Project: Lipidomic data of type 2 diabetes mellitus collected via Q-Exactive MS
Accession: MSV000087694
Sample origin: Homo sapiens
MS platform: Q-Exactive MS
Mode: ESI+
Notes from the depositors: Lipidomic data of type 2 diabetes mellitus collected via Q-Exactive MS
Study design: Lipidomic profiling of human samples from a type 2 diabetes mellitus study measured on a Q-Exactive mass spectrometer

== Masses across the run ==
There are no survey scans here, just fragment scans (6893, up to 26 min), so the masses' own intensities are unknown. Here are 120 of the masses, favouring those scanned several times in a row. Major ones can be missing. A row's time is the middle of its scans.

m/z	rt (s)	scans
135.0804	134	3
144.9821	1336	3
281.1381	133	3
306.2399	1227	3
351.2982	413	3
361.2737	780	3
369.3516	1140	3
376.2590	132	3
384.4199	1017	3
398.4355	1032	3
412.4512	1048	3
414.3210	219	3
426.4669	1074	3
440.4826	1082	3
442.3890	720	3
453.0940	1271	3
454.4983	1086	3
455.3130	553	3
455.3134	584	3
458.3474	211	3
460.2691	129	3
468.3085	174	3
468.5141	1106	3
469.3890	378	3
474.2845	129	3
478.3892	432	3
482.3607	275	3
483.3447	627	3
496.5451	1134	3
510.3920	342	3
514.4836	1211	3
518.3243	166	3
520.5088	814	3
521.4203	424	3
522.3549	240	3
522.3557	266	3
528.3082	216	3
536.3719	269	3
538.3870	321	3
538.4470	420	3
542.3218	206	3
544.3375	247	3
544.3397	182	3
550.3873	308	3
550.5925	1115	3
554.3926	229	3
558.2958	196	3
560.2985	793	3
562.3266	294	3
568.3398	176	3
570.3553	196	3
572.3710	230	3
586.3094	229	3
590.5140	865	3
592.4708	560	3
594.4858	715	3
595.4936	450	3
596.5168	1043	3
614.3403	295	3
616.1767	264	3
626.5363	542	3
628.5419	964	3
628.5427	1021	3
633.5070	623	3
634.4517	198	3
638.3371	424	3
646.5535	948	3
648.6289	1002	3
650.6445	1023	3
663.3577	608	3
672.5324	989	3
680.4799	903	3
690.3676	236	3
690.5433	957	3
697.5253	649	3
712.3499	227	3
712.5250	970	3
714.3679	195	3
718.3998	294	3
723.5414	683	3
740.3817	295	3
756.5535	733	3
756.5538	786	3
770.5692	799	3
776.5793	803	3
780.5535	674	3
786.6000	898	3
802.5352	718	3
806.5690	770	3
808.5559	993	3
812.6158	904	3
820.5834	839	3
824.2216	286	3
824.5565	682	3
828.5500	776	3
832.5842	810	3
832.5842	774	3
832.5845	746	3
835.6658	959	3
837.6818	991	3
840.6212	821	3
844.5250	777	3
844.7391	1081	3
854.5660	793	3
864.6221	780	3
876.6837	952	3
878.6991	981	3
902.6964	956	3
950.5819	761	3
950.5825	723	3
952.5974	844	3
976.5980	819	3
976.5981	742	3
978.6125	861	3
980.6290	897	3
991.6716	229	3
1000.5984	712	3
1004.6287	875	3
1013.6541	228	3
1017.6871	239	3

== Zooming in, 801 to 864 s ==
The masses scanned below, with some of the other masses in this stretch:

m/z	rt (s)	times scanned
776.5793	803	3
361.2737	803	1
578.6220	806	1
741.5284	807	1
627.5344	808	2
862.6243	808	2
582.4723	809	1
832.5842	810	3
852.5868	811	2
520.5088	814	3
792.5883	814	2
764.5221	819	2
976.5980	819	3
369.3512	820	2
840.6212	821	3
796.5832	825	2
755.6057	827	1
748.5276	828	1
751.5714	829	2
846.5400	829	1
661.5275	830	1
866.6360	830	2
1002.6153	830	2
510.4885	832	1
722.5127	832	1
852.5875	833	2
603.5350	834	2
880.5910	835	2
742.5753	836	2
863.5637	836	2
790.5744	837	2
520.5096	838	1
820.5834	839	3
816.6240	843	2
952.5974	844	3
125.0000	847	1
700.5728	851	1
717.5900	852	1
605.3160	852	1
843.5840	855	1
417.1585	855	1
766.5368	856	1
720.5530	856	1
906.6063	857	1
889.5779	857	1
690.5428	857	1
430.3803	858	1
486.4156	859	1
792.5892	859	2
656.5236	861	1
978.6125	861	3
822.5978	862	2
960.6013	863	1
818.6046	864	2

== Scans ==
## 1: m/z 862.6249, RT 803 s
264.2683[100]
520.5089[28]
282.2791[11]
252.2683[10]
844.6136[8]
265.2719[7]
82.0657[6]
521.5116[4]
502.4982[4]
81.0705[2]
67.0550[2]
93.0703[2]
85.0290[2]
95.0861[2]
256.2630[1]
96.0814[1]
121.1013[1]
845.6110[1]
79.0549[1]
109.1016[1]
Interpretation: Lipid Hex2Cer 18:1;O2/16:0 (C46H87NO13, [M+H]+), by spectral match. Double-bond positions are not determined.
Assigned peaks: 520.5089 C34H66NO2+; 502.4982 C34H64NO+; 282.2791 C18H36NO+; 252.2683 C17H34N+; 95.0861 C7H11+; 93.0703 C7H9+; 85.0290 C4H5O2+; 82.0657 C5H8N+

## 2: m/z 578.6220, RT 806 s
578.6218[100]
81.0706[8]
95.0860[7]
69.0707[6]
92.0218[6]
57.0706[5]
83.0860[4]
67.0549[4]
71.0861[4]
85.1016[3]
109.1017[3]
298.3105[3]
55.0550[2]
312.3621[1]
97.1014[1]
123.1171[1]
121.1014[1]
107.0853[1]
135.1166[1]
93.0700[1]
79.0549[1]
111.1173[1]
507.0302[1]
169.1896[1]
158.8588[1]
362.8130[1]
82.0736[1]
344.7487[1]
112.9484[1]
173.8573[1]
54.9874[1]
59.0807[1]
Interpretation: Composition C39H80NO+; not identified further.
Assigned peaks: 578.6218 C39H80NO+ precursor; 298.3105 C19H40NO+; 135.1166 C10H15+; 123.1171 C9H15+; 121.1014 C9H13+; 111.1173 C8H15+; 109.1017 C8H13+; 107.0853 C8H11+; 97.1014 C7H13+; 95.0860 C7H11+; 93.0700 C7H9+; 85.1016 C6H13+; 83.0860 C6H11+; 81.0706 C6H9+; 79.0549 C6H7+; 71.0861 C5H11+; 69.0707 C5H9+; 67.0549 C5H7+; 57.0706 C4H9+; 55.0550 C4H7+

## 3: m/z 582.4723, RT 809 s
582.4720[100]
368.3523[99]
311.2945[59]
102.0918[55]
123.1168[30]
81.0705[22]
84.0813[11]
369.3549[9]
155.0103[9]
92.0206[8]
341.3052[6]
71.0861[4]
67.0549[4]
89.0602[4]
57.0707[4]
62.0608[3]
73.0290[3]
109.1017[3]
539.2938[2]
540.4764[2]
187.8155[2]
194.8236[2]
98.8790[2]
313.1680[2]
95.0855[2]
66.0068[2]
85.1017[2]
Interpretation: Composition C34H64NO6+; not identified further.
Assigned peaks: 582.4720 C34H64NO6+ precursor; 368.3523 C23H46NO2+; 341.3052 C21H41O3+; 311.2945 C20H39O2+; 123.1168 C9H15+; 102.0918 C5H12NO+; 84.0813 C5H10N+; 81.0705 C6H9+; 71.0861 C5H11+; 67.0549 C5H7+

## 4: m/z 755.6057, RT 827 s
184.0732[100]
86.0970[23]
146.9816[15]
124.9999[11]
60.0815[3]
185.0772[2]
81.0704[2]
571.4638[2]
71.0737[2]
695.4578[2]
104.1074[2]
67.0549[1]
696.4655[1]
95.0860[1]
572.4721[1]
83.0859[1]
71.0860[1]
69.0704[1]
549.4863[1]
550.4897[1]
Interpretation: Lipid SM 38:3;O2 (C43H83N2O6P, [M+H]+); chains and positions are not fixed.
Assigned peaks: 184.0732 C5H15NO4P+; 124.9999 C2H6O4P+; 86.0970 C5H12N+

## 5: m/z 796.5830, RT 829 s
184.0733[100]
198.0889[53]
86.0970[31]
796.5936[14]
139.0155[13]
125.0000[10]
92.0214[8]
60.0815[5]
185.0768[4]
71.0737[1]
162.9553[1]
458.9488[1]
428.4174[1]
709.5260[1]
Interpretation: Composition C45H83NO8P+; not identified further.
Assigned peaks: 796.5936 C45H83NO8P+ precursor; 198.0889 C6H17NO4P+; 184.0733 C5H15NO4P+; 139.0155 C3H8O4P+; 125.0000 C2H6O4P+; 86.0970 C5H12N+; 60.0815 C3H10N+

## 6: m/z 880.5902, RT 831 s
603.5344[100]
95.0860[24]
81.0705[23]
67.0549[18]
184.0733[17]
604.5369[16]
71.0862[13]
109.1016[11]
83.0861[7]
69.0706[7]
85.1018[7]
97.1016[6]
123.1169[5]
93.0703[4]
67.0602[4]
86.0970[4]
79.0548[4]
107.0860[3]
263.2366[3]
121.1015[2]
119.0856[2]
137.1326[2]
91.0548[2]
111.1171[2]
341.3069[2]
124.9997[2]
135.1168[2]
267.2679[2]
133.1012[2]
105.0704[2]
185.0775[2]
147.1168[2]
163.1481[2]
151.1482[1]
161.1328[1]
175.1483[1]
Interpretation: PI 36:2, C45H83O13P, [M+NH4]+; phosphatidylinositol by its class-specific fragments. Sum composition; the individual chains are not resolved.
Assigned peaks: 603.5344 C39H71O4+; 123.1169 C9H15+; 109.1016 C8H13+; 97.1016 C7H13+; 95.0860 C7H11+; 93.0703 C7H9+; 85.1018 C6H13+; 83.0861 C6H11+; 81.0705 C6H9+; 71.0862 C5H11+; 69.0706 C5H9+; 67.0549 C5H7+

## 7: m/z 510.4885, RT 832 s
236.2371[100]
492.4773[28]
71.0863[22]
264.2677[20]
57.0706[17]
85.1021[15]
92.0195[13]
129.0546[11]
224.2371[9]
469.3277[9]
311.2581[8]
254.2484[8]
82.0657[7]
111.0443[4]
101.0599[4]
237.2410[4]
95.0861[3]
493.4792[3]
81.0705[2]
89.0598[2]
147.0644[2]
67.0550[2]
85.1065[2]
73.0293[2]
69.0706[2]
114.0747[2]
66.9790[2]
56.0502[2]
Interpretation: Ion C32H64NO3+, likely [M+H]+ of C32H63NO3; structure open.
Assigned peaks: 492.4773 C32H62NO2+ (H2O lost); 311.2581 C19H35O3+; 254.2484 C16H32NO+; 236.2371 C16H30N+; 224.2371 C15H30N+; 129.0546 C6H9O3+; 111.0443 C6H7O2+; 101.0599 C5H9O2+; 85.1021 C6H13+; 82.0657 C5H8N+; 71.0863 C5H11+; 57.0706 C4H9+

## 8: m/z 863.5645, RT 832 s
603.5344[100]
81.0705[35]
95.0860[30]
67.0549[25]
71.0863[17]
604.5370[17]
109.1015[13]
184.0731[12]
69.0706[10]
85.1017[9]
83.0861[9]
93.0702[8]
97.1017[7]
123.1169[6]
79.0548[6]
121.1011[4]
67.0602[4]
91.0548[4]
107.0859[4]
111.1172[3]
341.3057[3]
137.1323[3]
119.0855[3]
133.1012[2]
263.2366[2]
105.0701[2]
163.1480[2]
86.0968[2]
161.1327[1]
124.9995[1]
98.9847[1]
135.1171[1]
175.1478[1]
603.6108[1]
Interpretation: Elutes with scan 6, and together they fit one molecule, C45H83O13P, as [M+NH4]+ there and [M+H]+ here. That would make the ion C45H84O13P+.
Assigned peaks: 603.5344 C39H71O4+; 123.1169 C9H15+; 121.1011 C9H13+; 109.1015 C8H13+; 97.1017 C7H13+; 95.0860 C7H11+; 93.0702 C7H9+; 85.1017 C6H13+; 83.0861 C6H11+; 81.0705 C6H9+; 79.0548 C6H7+; 71.0863 C5H11+; 69.0706 C5H9+; 67.0549 C5H7+

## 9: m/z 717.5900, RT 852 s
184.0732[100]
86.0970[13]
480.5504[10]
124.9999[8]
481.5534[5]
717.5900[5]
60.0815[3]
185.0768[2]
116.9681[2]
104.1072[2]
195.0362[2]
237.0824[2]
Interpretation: Lipid: SM 35:1;O2 (C40H81N2O6P, [M+H]+).
Assigned peaks: 717.5900 C40H82N2O6P+ precursor; 480.5504 C33H70N+; 184.0732 C5H15NO4P+; 124.9999 C2H6O4P+; 86.0970 C5H12N+

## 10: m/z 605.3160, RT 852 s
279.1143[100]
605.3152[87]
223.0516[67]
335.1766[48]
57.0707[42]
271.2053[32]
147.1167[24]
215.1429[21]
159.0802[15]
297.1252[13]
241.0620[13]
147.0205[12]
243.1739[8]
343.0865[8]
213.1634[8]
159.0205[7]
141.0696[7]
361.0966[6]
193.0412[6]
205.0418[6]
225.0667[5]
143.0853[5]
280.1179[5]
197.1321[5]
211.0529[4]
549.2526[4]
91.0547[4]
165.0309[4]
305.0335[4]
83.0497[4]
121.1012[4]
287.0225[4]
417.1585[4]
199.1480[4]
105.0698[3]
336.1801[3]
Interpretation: Putatively Bis (2,4-di-tert-butylphenyl) pentaerythritol diphosphite (C33H50O6P2, [M+H]+): CC(C)(C)c1ccc(OP2OCC3(CO2)COP(Oc2ccc(C(C)(C)C)cc2C(C)(C)C)OC3)c(C(C)(C)C)c1.
Assigned peaks: 605.3152 C33H51O6P2+ precursor; 361.0966 C15H23O6P2+; 343.0865 C15H21O5P2+; 335.1766 C12H33O6P2+; 279.1143 C15H20O3P+; 223.0516 C11H12O3P+; 215.1429 C15H19O+; 211.0529 C10H12O3P+; 197.1321 C15H17+; 159.0802 C11H11O+; 159.0205 C6H8O3P+; 147.1167 C11H15+; 147.0205 C5H8O3P+; 143.0853 C11H11+; 141.0696 C11H9+; 121.1012 C9H13+; 105.0698 C8H9+; 91.0547 C7H7+; 83.0497 C5H7O+; 57.0707 C4H9+ from *C(C)(C)C

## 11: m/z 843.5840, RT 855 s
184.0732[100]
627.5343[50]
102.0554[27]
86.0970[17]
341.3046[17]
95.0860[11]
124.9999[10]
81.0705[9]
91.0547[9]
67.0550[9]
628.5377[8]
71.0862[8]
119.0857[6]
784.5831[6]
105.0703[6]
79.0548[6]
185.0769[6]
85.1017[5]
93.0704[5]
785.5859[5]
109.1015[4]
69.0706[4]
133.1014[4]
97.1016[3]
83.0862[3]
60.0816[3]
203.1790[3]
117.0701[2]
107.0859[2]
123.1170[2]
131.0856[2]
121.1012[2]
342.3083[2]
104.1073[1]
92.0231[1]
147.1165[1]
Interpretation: Tentative composition C45H84N2O10P+. This ion alone may not settle the call.
Assigned peaks: 184.0732 C5H15NO4P+; 124.9999 C2H6O4P+; 119.0857 C9H11+; 109.1015 C8H13+; 105.0703 C8H9+; 102.0554 C4H8NO2+; 95.0860 C7H11+; 93.0704 C7H9+; 91.0547 C7H7+; 86.0970 C5H12N+; 85.1017 C6H13+; 81.0705 C6H9+; 79.0548 C6H7+; 71.0862 C5H11+; 67.0550 C5H7+

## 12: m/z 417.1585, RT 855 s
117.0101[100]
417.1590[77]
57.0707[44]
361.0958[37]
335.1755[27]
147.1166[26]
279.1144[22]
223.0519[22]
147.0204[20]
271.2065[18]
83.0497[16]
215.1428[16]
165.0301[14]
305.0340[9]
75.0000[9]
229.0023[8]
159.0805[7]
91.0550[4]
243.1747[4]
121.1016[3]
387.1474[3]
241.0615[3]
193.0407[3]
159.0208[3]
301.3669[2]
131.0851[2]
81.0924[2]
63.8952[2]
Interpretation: Tentatively CC(C)(C)c1ccc(OP2OCC3(COP(O)OC3)CO2)c(C(C)(C)C)c1 (C19H30O6P2, [M+H]+).
Chance of each structure for C19H30O6P2 [M+H]+: CC(C)(C)c1ccc(OP2OCC3(COP(O)OC3)CO2)c(C(C)(C)C)c1, p=63%; something else, p=37%
Assigned peaks: 417.1590 C19H31O6P2+ precursor; 305.0340 C11H15O6P2+; 279.1144 C15H20O3P+; 229.0023 C5H11O6P2+; 223.0519 C11H12O3P+; 215.1428 C15H19O+; 159.0805 C11H11O+; 147.1166 C11H15+; 147.0204 C5H8O3P+; 83.0497 C5H7O+; 57.0707 C4H9+

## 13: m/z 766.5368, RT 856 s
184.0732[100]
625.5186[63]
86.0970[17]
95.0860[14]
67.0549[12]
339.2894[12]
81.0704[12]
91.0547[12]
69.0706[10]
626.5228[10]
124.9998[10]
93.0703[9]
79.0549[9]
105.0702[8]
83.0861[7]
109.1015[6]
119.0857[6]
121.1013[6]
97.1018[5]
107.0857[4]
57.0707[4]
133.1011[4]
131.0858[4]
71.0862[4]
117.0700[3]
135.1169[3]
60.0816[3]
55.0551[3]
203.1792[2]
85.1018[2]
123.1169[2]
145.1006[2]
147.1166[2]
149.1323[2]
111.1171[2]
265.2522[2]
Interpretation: Composition C43H77NO8P+; not identified further. Likely class: Glycerophospholipids.
Assigned peaks: 339.2894 C21H39O3+; 184.0732 C5H15NO4P+; 133.1011 C10H13+; 124.9998 C2H6O4P+; 121.1013 C9H13+; 119.0857 C9H11+; 109.1015 C8H13+; 107.0857 C8H11+; 105.0702 C8H9+; 97.1018 C7H13+; 95.0860 C7H11+; 93.0703 C7H9+; 91.0547 C7H7+; 86.0970 C5H12N+; 83.0861 C6H11+; 81.0704 C6H9+; 79.0549 C6H7+; 69.0706 C5H9+; 67.0549 C5H7+; 57.0707 C4H9+

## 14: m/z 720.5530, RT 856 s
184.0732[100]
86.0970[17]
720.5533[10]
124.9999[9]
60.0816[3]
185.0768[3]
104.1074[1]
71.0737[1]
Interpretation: PC 31:0, C39H78NO8P, [M+H]+; phosphatidylcholine by its class-specific fragments.
Assigned peaks: 720.5533 C39H79NO8P+ precursor; 184.0732 C5H15NO4P+; 124.9999 C2H6O4P+; 86.0970 C5H12N+

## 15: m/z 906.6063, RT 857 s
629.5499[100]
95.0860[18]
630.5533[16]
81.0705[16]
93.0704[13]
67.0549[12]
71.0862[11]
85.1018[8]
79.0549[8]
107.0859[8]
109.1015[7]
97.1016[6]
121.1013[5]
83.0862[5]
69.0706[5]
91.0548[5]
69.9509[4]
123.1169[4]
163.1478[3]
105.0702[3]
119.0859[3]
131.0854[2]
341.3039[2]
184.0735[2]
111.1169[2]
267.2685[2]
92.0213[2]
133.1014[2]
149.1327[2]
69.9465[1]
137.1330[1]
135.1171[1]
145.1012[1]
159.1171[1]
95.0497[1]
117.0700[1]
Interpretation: PI 38:3, C47H85O13P, [M+NH4]+; phosphatidylinositol by its class-specific fragments. Sum composition; the individual chains are not resolved.
Assigned peaks: 121.1013 C9H13+; 109.1015 C8H13+; 107.0859 C8H11+; 97.1016 C7H13+; 95.0860 C7H11+; 93.0704 C7H9+; 91.0548 C7H7+; 85.1018 C6H13+; 83.0862 C6H11+; 81.0705 C6H9+; 79.0549 C6H7+; 71.0862 C5H11+; 69.0706 C5H9+; 67.0549 C5H7+

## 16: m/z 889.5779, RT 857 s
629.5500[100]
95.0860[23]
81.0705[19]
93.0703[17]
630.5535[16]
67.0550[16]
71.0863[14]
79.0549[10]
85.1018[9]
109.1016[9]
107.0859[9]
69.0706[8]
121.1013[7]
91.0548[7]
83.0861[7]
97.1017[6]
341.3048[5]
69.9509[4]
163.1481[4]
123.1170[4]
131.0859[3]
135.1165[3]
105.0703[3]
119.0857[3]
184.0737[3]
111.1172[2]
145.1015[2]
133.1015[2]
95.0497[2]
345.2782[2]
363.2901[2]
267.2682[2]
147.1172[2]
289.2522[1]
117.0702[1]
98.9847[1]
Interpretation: Comes out with scan 15, and together they fit one molecule, C47H85O13P, as [M+NH4]+ there and [M+H]+ here. The ion is then C47H86O13P+.
Assigned peaks: 629.5500 C41H73O4+; 341.3048 C21H41O3+; 163.1481 C12H19+; 121.1013 C9H13+; 109.1016 C8H13+; 107.0859 C8H11+; 97.1017 C7H13+; 95.0860 C7H11+; 93.0703 C7H9+; 91.0548 C7H7+; 85.1018 C6H13+; 83.0861 C6H11+; 81.0705 C6H9+; 79.0549 C6H7+; 71.0863 C5H11+; 69.0706 C5H9+; 67.0550 C5H7+

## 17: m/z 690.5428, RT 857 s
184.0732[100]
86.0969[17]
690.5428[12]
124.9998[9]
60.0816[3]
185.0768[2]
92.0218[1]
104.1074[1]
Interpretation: [M+H]+ of PC O-30:1, C38H76NO7P (rule-based lipid annotation).
Assigned peaks: 690.5428 C38H77NO7P+ precursor; 184.0732 C5H15NO4P+; 124.9998 C2H6O4P+; 86.0969 C5H12N+

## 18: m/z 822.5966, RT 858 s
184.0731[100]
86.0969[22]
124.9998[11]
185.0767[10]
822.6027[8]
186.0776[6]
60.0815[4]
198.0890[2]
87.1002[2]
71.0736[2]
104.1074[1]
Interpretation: Tentative composition C47H85NO8P+.
Assigned peaks: 822.6027 C47H85NO8P+ precursor; 186.0776 C8H12NO4+; 184.0731 C5H15NO4P+; 124.9998 C2H6O4P+; 86.0969 C5H12N+

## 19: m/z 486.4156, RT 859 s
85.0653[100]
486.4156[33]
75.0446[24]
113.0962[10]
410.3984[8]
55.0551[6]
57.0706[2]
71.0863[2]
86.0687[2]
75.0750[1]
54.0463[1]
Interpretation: Tentative composition C28H56NO5+.
Assigned peaks: 486.4156 C28H56NO5+ precursor; 113.0962 C7H13O+; 85.0653 C5H9O+; 75.0446 C3H7O2+; 55.0551 C4H7+

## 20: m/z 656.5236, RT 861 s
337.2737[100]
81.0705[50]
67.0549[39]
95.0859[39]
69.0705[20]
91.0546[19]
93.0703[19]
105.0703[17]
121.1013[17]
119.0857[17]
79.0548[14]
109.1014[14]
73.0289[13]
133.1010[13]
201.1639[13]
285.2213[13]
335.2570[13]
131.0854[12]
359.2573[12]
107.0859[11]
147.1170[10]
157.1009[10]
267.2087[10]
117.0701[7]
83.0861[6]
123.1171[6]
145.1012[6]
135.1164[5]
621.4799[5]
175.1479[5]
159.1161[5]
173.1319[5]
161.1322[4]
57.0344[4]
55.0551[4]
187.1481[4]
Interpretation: Ion C41H70NO5+, likely [M+NH4]+ of C41H66O5; structure open.
Assigned peaks: 337.2737 C21H37O3+; 285.2213 C20H29O+; 201.1639 C15H21+; 175.1479 C13H19+; 161.1322 C12H17+; 157.1009 C12H13+; 147.1170 C11H15+; 145.1012 C11H13+; 135.1164 C10H15+; 133.1010 C10H13+; 131.0854 C10H11+; 123.1171 C9H15+; 121.1013 C9H13+; 119.0857 C9H11+; 117.0701 C9H9+; 109.1014 C8H13+; 107.0859 C8H11+; 105.0703 C8H9+; 95.0859 C7H11+; 93.0703 C7H9+; 91.0546 C7H7+; 83.0861 C6H11+; 81.0705 C6H9+; 79.0548 C6H7+; 73.0289 C3H5O2+; 69.0705 C5H9+; 67.0549 C5H7+; 57.0344 C3H5O+; 55.0551 C4H7+

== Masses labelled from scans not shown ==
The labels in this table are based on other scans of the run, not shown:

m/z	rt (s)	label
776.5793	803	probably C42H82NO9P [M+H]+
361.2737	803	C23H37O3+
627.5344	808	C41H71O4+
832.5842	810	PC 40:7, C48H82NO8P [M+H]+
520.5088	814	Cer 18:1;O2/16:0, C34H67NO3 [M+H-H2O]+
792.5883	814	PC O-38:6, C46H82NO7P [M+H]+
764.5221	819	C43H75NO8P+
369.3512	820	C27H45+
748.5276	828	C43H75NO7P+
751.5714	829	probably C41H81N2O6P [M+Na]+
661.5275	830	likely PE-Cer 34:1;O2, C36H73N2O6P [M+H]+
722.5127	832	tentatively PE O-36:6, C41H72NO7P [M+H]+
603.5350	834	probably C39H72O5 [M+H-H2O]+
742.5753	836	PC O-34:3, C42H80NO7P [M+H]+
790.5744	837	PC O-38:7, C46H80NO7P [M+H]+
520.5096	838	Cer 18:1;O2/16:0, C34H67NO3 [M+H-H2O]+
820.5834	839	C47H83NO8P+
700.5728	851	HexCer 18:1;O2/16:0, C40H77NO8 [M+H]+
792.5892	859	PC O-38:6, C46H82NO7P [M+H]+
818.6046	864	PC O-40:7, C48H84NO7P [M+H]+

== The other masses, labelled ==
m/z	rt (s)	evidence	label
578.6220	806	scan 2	C39H80NO+
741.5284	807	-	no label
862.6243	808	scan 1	putatively Hex2Cer 18:1;O2/16:0, C46H87NO13 [M+H]+
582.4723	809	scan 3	C34H64NO6+
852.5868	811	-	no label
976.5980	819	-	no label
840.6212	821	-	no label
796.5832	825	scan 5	C45H83NO8P+
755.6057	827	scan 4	SM 38:3;O2, C43H83N2O6P [M+H]+
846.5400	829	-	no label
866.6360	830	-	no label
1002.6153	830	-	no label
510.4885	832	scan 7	probably C32H63NO3 [M+H]+
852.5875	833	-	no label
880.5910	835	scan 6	PI 36:2, C45H83O13P [M+NH4]+
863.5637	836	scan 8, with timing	probably [M+H]+ of the molecule that gives 880.5910 (PI 36:2)
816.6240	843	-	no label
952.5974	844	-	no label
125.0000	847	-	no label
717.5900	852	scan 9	SM 35:1;O2, C40H81N2O6P [M+H]+
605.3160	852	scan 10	putatively Bis (2,4-di-tert-butylphenyl) pentaerythritol diphosphite, C33H50O6P2 [M+H]+, usually a lab contaminant
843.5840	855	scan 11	tentatively C45H84N2O10P+
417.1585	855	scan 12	tentatively CC(C)(C)c1ccc(OP2OCC3(COP(O)OC3)CO2)c(C(C)(C)C)c1, C19H30O6P2 [M+H]+, usually a lab contaminant
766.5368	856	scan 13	C43H77NO8P+
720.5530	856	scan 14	PC 31:0, C39H78NO8P [M+H]+
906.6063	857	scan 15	PI 38:3, C47H85O13P [M+NH4]+
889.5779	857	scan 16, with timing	probably [M+H]+ of the molecule that gives 906.6063 (PI 38:3)
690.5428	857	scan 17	PC O-30:1, C38H76NO7P [M+H]+
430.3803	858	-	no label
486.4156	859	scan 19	tentatively C28H56NO5+
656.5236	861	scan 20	probably C41H66O5 [M+NH4]+
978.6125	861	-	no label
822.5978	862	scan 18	tentatively C47H85NO8P+
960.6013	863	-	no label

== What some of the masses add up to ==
- At 835 s, 2 masses probably come from one molecule, PI 36:2 (C45H83O13P): 880.5910 [M+NH4]+ and 863.5637 [M+H]+.
- At 857 s, 2 masses probably come from one molecule, PI 38:3 (C47H85O13P): 906.6063 [M+NH4]+ and 889.5779 [M+H]+.